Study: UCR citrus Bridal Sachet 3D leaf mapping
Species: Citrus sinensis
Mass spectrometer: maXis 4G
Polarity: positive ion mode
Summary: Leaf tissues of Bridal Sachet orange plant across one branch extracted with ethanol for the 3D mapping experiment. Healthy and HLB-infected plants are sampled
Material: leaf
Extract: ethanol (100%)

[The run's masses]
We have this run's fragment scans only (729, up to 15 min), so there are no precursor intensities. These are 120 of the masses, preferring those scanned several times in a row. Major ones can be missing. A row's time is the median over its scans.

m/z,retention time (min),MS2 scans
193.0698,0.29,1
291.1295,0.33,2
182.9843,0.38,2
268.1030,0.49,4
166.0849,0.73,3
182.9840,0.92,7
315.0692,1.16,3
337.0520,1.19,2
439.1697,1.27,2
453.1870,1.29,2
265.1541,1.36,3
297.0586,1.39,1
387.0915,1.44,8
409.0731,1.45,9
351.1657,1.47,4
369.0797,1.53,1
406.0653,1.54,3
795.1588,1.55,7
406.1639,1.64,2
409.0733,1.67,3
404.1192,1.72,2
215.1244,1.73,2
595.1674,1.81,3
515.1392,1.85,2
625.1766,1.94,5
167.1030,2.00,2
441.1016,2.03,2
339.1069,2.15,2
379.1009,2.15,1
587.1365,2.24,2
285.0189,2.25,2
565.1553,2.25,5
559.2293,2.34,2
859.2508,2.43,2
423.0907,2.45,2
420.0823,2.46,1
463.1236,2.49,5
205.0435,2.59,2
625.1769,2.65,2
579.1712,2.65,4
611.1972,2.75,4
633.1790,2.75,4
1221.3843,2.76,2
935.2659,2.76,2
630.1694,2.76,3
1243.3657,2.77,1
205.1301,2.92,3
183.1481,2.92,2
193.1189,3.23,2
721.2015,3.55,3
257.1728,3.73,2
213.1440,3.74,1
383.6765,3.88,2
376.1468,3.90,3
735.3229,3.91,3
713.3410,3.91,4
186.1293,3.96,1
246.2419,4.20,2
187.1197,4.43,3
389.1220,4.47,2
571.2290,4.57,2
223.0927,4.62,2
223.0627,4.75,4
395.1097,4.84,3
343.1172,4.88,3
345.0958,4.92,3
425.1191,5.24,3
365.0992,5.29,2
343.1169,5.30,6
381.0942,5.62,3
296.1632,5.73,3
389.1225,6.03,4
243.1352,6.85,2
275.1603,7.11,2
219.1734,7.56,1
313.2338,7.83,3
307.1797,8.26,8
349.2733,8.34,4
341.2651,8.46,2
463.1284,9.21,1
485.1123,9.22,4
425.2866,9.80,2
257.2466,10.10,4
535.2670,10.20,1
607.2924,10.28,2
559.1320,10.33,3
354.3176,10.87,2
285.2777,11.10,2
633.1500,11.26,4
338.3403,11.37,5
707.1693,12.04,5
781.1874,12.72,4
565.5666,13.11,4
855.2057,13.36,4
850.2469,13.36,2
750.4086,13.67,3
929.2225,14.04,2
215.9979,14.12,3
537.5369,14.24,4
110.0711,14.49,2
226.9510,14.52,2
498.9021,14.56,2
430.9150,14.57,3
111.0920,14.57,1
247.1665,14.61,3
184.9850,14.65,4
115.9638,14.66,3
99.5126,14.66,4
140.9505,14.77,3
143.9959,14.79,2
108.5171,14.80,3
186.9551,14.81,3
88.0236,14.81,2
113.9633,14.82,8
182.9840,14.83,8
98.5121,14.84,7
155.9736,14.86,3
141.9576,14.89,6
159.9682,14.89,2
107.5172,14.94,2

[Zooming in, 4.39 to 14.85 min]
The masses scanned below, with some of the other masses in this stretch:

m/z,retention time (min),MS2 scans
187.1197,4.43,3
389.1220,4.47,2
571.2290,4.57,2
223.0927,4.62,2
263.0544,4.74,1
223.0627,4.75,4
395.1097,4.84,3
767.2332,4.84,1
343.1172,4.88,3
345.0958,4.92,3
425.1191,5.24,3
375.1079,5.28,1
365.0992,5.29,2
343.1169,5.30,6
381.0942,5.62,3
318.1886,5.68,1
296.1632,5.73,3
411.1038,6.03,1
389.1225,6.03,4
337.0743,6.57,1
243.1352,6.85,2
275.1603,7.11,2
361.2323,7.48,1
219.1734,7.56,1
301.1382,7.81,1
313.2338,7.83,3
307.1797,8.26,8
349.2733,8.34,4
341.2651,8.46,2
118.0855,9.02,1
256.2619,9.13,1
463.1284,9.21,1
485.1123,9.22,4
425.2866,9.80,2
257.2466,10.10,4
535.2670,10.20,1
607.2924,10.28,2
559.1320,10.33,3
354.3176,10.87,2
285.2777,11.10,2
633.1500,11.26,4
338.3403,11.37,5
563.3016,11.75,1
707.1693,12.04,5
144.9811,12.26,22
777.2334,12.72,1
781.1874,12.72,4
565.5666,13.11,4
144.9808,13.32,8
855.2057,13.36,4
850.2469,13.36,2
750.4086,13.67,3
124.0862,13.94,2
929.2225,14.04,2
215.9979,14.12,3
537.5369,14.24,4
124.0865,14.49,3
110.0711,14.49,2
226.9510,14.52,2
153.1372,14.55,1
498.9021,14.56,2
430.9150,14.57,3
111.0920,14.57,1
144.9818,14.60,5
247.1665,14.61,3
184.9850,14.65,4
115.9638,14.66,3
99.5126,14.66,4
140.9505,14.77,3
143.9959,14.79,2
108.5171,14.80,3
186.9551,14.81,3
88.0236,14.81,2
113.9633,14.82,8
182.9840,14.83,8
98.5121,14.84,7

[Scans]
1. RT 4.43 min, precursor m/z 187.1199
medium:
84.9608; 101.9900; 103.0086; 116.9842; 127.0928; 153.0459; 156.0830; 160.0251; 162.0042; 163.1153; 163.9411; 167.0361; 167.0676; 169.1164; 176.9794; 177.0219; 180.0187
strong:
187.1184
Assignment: The ion is C10H16N2Na+. This ion alone may not settle the call. Some main peaks are unassigned, so the spectrum may be mixed.

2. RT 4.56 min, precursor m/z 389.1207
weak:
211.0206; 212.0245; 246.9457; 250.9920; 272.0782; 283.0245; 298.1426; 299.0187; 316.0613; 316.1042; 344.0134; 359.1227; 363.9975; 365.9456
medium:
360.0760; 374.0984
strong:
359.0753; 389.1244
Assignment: Ion formula probably C20H21O8+.
Annotated peaks:
- 389.1244 C20H21O8+ precursor
- 359.0753 C18H15O8+

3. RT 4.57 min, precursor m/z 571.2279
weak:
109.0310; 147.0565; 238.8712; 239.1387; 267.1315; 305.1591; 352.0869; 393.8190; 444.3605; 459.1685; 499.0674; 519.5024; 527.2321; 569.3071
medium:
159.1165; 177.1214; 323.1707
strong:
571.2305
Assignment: No confident match or formula.

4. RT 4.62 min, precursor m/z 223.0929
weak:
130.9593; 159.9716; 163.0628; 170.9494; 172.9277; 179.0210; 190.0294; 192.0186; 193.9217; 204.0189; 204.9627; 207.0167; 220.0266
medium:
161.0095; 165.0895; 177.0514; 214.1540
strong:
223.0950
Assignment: Ion formula probably C10H16NaO4+. This ion alone may not settle the call.

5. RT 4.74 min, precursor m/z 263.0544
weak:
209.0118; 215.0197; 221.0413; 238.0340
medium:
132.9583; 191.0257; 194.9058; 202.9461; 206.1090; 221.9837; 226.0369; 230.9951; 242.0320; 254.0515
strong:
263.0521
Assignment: Likely siloxane background ion. A better scan would help confirm this.

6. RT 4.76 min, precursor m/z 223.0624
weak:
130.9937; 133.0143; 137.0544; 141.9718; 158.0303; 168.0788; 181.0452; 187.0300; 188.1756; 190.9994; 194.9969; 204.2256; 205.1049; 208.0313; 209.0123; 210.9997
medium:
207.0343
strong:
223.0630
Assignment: Likely siloxane background ion. A better scan would help confirm this.

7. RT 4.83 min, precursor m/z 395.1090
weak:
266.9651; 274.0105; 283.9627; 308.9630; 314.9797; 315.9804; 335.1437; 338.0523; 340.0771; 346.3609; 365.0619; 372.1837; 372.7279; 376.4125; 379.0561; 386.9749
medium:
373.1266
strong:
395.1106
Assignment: The ion is C20H20NaO7+. A better scan would help confirm this.

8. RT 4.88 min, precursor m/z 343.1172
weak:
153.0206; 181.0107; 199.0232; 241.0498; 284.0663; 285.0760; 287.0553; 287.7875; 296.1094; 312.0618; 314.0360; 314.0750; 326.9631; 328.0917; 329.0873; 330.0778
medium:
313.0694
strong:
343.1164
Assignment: [M+H]+ of C19H18O6; probably 6-Demethoxytangeretin, COc1ccc(-c2cc(=O)c3c(OC)cc(OC)c(OC)c3o2)cc1 or a near isomer. Likely class: Flavonoids.
Annotated peaks:
- 313.0694 C17H13O6+
- 287.0553 C15H11O6+
- 285.0760 C16H13O5+
- 241.0498 C14H9O4+
- 199.0232 C8H7O6+
- 181.0107 C8H5O5+
Candidates for C19H18O6 [M+H]+, with the chance of each:
- 6-Demethoxytangeretin, COc1ccc(-c2cc(=O)c3c(OC)cc(OC)c(OC)c3o2)cc1 (23%)
- Scutellarein tetramethyl ether, COc1ccc(-c2cc(=O)c3c(OC)c(OC)c(OC)cc3o2)cc1 (11%)
- COc1ccc(-c2coc3c(OC)c(OC)cc(OC)c3c2=O)cc1 (4%)
- not listed (62%)

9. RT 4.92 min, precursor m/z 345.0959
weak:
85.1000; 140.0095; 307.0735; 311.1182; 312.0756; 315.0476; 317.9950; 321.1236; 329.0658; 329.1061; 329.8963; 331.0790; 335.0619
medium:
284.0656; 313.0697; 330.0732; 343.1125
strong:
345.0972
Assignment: Ion formula probably C18H17O7+.

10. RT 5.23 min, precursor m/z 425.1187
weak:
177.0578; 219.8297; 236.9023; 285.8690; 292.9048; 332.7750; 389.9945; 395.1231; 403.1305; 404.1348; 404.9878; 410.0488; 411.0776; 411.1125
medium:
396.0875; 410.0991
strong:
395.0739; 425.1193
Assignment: Ion C21H22NaO8+, likely [M+Na]+ of C21H22O8; structure open. Likely class: Flavonoids. A better scan would help confirm this.
Annotated peaks:
- 425.1193 C21H22NaO8+ precursor
- 395.0739 C19H16NaO8+

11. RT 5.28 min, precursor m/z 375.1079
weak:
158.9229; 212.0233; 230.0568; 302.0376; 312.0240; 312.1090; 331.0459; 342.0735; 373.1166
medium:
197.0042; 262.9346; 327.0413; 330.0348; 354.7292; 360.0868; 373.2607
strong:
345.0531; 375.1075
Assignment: The ion is C19H19O8+.

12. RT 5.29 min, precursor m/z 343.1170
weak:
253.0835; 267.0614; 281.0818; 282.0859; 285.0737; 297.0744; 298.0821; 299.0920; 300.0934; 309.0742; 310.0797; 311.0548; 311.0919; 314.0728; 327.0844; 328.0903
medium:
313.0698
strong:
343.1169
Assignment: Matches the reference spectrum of Scutellarein tetramethyl ether. Formula C19H18O6, ion [M+H]+, structure COc1ccc(-c2cc(=O)c3c(OC)c(OC)c(OC)cc3o2)cc1. The spectrum does not separate it from 7,3',4',5'-tetramethoxyflavone (COc1ccc2c(=O)cc(-c3cc(OC)c(OC)c(OC)c3)oc2c1).
Annotated peaks:
- 343.1169 C19H19O6+ precursor
- 327.0844 C18H15O6+
- 313.0698 C17H13O6+
- 311.0919 C18H15O5+
- 309.0742 C18H13O5+
- 299.0920 C17H15O5+
- 297.0744 C17H13O5+
- 285.0737 C16H13O5+
- 281.0818 C17H13O4+
- 253.0835 C16H13O3+

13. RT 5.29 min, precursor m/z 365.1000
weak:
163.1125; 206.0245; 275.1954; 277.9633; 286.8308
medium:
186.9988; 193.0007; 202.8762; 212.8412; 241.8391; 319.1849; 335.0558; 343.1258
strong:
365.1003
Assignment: Elutes with scan 12, and together they fit one molecule, C19H18O6, as [M+H]+ there and [M+Na]+ here. That would make the ion C19H18NaO6+.

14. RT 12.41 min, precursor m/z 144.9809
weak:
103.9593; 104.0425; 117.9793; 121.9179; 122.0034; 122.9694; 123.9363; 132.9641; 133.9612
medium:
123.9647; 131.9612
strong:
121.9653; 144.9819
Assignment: Likely inorganic or metal-containing ion.

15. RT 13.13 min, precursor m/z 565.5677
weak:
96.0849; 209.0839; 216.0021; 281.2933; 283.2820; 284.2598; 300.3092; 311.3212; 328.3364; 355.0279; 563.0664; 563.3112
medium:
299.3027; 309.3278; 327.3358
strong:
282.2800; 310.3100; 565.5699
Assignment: [M+H]+ of C36H72N2O2; probably N-[2-(hexadecanoylamino)ethyl]octadecanamide, CCCCCCCCCCCCCCCCCC(=O)NCCNC(=O)CCCCCCCCCCCCCCC or a near isomer.
Annotated peaks:
- 565.5699 C36H73N2O2+ precursor
- 327.3358 C20H43N2O+
- 310.3100 C20H40NO+
- 309.3278 C20H41N2+
- 299.3027 C18H39N2O+
- 282.2800 C18H36NO+
- 281.2933 C18H37N2+

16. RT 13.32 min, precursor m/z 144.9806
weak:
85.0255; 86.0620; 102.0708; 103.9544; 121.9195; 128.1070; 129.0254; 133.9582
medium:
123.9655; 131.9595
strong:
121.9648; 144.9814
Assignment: Likely inorganic or metal-containing ion.

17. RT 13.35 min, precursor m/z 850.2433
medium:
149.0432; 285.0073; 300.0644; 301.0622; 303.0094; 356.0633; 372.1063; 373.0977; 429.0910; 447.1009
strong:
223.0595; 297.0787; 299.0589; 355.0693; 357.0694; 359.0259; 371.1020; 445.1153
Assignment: Likely siloxane background ion. A better scan would help confirm this.

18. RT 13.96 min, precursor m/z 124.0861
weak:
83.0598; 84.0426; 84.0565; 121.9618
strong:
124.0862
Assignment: Ion formula probably C6H10N3+.
Annotated peaks:
- 124.0862 C6H10N3+ precursor
- 84.0565 C3H6N3+
- 83.0598 C4H7N2+

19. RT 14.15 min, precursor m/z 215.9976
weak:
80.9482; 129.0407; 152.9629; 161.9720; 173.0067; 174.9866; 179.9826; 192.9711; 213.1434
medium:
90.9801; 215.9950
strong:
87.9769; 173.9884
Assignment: Likely inorganic or metal-containing ion. A better scan would help confirm this.

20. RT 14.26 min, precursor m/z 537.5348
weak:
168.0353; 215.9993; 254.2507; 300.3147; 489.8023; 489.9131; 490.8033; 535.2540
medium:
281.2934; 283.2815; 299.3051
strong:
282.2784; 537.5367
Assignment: [M+H]+ of C34H68N2O2; a weak lead is N-[2-(hexadecanoylamino)ethyl]hexadecanamide, CCCCCCCCCCCCCCCC(=O)NCCNC(=O)CCCCCCCCCCCCCCC or something close to it. A better scan would help confirm this.
Annotated peaks:
- 537.5367 C34H69N2O2+ precursor
- 299.3051 C18H39N2O+
- 282.2784 C18H36NO+
- 281.2934 C18H37N2+

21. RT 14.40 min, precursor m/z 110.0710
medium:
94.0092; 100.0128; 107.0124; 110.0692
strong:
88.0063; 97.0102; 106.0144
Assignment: Ion C5H8N3+, likely [M+H]+ of C5H7N3; structure open. Some main peaks are unassigned, so the spectrum may be mixed.

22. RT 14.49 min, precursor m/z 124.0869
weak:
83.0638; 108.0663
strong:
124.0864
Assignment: The ion is C6H10N3+. A better scan would help confirm this.

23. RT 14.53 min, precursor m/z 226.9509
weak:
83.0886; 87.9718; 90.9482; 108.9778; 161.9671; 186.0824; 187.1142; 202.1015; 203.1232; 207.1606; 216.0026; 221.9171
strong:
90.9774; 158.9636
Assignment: Likely salt cluster ion.

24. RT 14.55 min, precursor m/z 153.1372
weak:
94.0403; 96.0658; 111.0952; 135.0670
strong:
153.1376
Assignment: Ion formula probably C9H17N2+. A better scan would help confirm this.

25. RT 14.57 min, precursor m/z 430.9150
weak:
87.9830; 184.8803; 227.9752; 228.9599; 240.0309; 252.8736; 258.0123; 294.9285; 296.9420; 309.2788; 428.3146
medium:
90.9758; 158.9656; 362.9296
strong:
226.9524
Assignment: Likely salt cluster ion.

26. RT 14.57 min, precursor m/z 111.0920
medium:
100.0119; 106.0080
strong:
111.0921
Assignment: Ion formula probably C6H11N2+. A better scan would help confirm this.

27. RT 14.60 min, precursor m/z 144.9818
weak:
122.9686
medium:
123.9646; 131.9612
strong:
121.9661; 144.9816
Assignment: Likely inorganic or metal-containing ion.

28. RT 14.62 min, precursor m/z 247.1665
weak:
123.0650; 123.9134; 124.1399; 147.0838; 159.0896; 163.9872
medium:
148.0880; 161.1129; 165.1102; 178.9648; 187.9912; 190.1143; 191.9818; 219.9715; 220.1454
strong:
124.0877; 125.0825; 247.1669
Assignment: The ion is C12H19N6+. A better scan would help confirm this.
Annotated peaks:
- 247.1669 C12H19N6+ precursor
- 159.0896 C10H11N2+
- 125.0825 C5H9N4+
- 124.0877 C6H10N3+
- 123.0650 C5H7N4+

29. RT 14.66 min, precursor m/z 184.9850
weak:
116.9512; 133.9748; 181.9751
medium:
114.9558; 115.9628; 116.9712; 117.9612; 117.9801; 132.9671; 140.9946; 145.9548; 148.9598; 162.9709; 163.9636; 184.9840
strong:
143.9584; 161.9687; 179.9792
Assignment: Likely inorganic or metal-containing ion.

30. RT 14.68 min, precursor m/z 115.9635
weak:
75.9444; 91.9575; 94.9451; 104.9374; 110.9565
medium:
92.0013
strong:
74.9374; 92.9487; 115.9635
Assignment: Likely inorganic or metal-containing ion.

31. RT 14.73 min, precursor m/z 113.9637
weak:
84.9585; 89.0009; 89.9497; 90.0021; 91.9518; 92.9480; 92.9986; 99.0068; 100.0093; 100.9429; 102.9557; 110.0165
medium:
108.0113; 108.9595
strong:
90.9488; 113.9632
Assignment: Likely inorganic or metal-containing ion.

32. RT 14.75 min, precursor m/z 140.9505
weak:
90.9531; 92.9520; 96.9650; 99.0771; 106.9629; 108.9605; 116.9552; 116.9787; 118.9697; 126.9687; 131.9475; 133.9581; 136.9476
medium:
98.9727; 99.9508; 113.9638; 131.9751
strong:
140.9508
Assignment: Likely inorganic or metal-containing ion. A better scan would help confirm this.

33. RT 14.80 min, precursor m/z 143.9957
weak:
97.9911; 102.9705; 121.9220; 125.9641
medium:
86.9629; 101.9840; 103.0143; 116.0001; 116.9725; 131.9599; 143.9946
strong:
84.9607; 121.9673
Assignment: Likely inorganic or metal-containing ion.

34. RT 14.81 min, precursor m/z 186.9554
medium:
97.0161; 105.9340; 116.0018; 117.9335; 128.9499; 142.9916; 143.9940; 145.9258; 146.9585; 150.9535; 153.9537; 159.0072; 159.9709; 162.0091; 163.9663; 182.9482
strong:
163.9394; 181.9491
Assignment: Likely inorganic or metal-containing ion. A better scan would help confirm this.

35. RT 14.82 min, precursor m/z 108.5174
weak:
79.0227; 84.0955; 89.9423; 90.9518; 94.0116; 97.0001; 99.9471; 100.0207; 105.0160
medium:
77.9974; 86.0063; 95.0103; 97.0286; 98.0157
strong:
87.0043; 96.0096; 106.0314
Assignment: Likely inorganic or metal-containing ion. A better scan would help confirm this.

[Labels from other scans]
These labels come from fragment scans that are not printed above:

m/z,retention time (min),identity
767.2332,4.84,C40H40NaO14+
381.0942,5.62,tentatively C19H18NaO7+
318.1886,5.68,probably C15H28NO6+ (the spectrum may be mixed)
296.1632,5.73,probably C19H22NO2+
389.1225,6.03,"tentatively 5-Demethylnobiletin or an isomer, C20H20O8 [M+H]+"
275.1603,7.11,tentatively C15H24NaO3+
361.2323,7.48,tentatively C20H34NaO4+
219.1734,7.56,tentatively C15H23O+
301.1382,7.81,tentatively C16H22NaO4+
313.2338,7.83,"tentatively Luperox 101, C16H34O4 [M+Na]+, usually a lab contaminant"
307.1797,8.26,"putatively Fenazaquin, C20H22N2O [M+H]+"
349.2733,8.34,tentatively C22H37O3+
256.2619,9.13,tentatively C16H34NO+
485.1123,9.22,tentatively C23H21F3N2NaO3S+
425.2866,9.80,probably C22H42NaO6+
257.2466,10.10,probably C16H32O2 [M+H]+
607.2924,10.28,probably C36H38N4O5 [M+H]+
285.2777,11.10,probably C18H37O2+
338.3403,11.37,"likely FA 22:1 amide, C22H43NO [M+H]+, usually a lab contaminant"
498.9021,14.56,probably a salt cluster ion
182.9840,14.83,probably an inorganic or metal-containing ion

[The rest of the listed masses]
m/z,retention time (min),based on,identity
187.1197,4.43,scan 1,probably C10H16N2Na+ (the spectrum may be mixed)
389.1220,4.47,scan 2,tentatively C20H21O8+
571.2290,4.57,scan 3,no label
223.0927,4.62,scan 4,tentatively C10H16NaO4+
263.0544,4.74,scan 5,probably a siloxane background ion
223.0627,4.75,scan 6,probably a siloxane background ion
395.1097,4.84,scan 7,probably C20H20NaO7+
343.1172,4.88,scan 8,"likely 6-Demethoxytangeretin or an isomer, C19H18O6 [M+H]+"
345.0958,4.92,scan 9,tentatively C18H17O7+
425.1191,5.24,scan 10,probably C21H22O8 [M+Na]+
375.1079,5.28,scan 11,probably C19H19O8+
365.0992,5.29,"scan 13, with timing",probably [M+Na]+ of the molecule that gives 343.1169 (putatively Scutellarein tetramethyl ether or an isomer)
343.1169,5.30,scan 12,"putatively Scutellarein tetramethyl ether or an isomer, C19H18O6 [M+H]+"
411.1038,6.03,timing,probably [M+Na]+ of the molecule that gives 389.1225 (tentatively 5-Demethylnobiletin or an isomer)
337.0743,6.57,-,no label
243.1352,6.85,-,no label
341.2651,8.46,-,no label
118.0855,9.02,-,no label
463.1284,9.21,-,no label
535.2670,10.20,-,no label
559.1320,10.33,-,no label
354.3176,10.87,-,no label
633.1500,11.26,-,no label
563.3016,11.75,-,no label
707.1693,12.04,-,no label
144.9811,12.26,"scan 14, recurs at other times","probably an inorganic or metal-containing ion (perhaps background, or a peak's tail)"
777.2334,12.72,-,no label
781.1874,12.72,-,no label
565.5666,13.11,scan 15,"likely N-[2-(hexadecanoylamino)ethyl]octadecanamide or an isomer, C36H72N2O2 [M+H]+, usually a lab contaminant"
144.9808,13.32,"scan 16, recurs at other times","probably an inorganic or metal-containing ion (perhaps background, or a peak's tail)"
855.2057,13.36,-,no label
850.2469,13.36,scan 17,probably a siloxane background ion
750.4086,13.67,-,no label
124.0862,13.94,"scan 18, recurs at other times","tentatively C6H10N3+ (perhaps background, or a peak's tail)"
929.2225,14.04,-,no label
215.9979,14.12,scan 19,probably an inorganic or metal-containing ion
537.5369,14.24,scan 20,"tentatively N-[2-(hexadecanoylamino)ethyl]hexadecanamide or an isomer, C34H68N2O2 [M+H]+, usually a lab contaminant"
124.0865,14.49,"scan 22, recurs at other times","probably C6H10N3+ (perhaps background, or a peak's tail)"
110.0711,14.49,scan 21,probably C5H7N3 [M+H]+ (the spectrum may be mixed)
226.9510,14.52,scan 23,probably a salt cluster ion
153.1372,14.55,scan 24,tentatively C9H17N2+
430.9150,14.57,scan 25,probably a salt cluster ion
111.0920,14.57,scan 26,tentatively C6H11N2+
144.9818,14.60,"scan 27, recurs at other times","probably an inorganic or metal-containing ion (perhaps background, or a peak's tail)"
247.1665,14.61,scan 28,probably C12H19N6+
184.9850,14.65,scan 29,probably an inorganic or metal-containing ion
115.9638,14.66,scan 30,probably an inorganic or metal-containing ion
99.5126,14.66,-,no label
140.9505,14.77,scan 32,probably an inorganic or metal-containing ion
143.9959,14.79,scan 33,probably an inorganic or metal-containing ion
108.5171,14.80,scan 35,probably an inorganic or metal-containing ion
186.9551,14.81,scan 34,probably an inorganic or metal-containing ion
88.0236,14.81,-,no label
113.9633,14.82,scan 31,probably an inorganic or metal-containing ion
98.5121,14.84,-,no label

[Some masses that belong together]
- At 5.30 min, 2 masses probably come from one molecule, putatively Scutellarein tetramethyl ether or an isomer (C19H18O6): 343.1169 [M+H]+ and 365.0992 [M+Na]+.
- At 6.03 min, 2 masses probably come from one molecule, tentatively 5-Demethylnobiletin or an isomer (C20H20O8): 389.1225 [M+H]+ and 411.1038 [M+Na]+.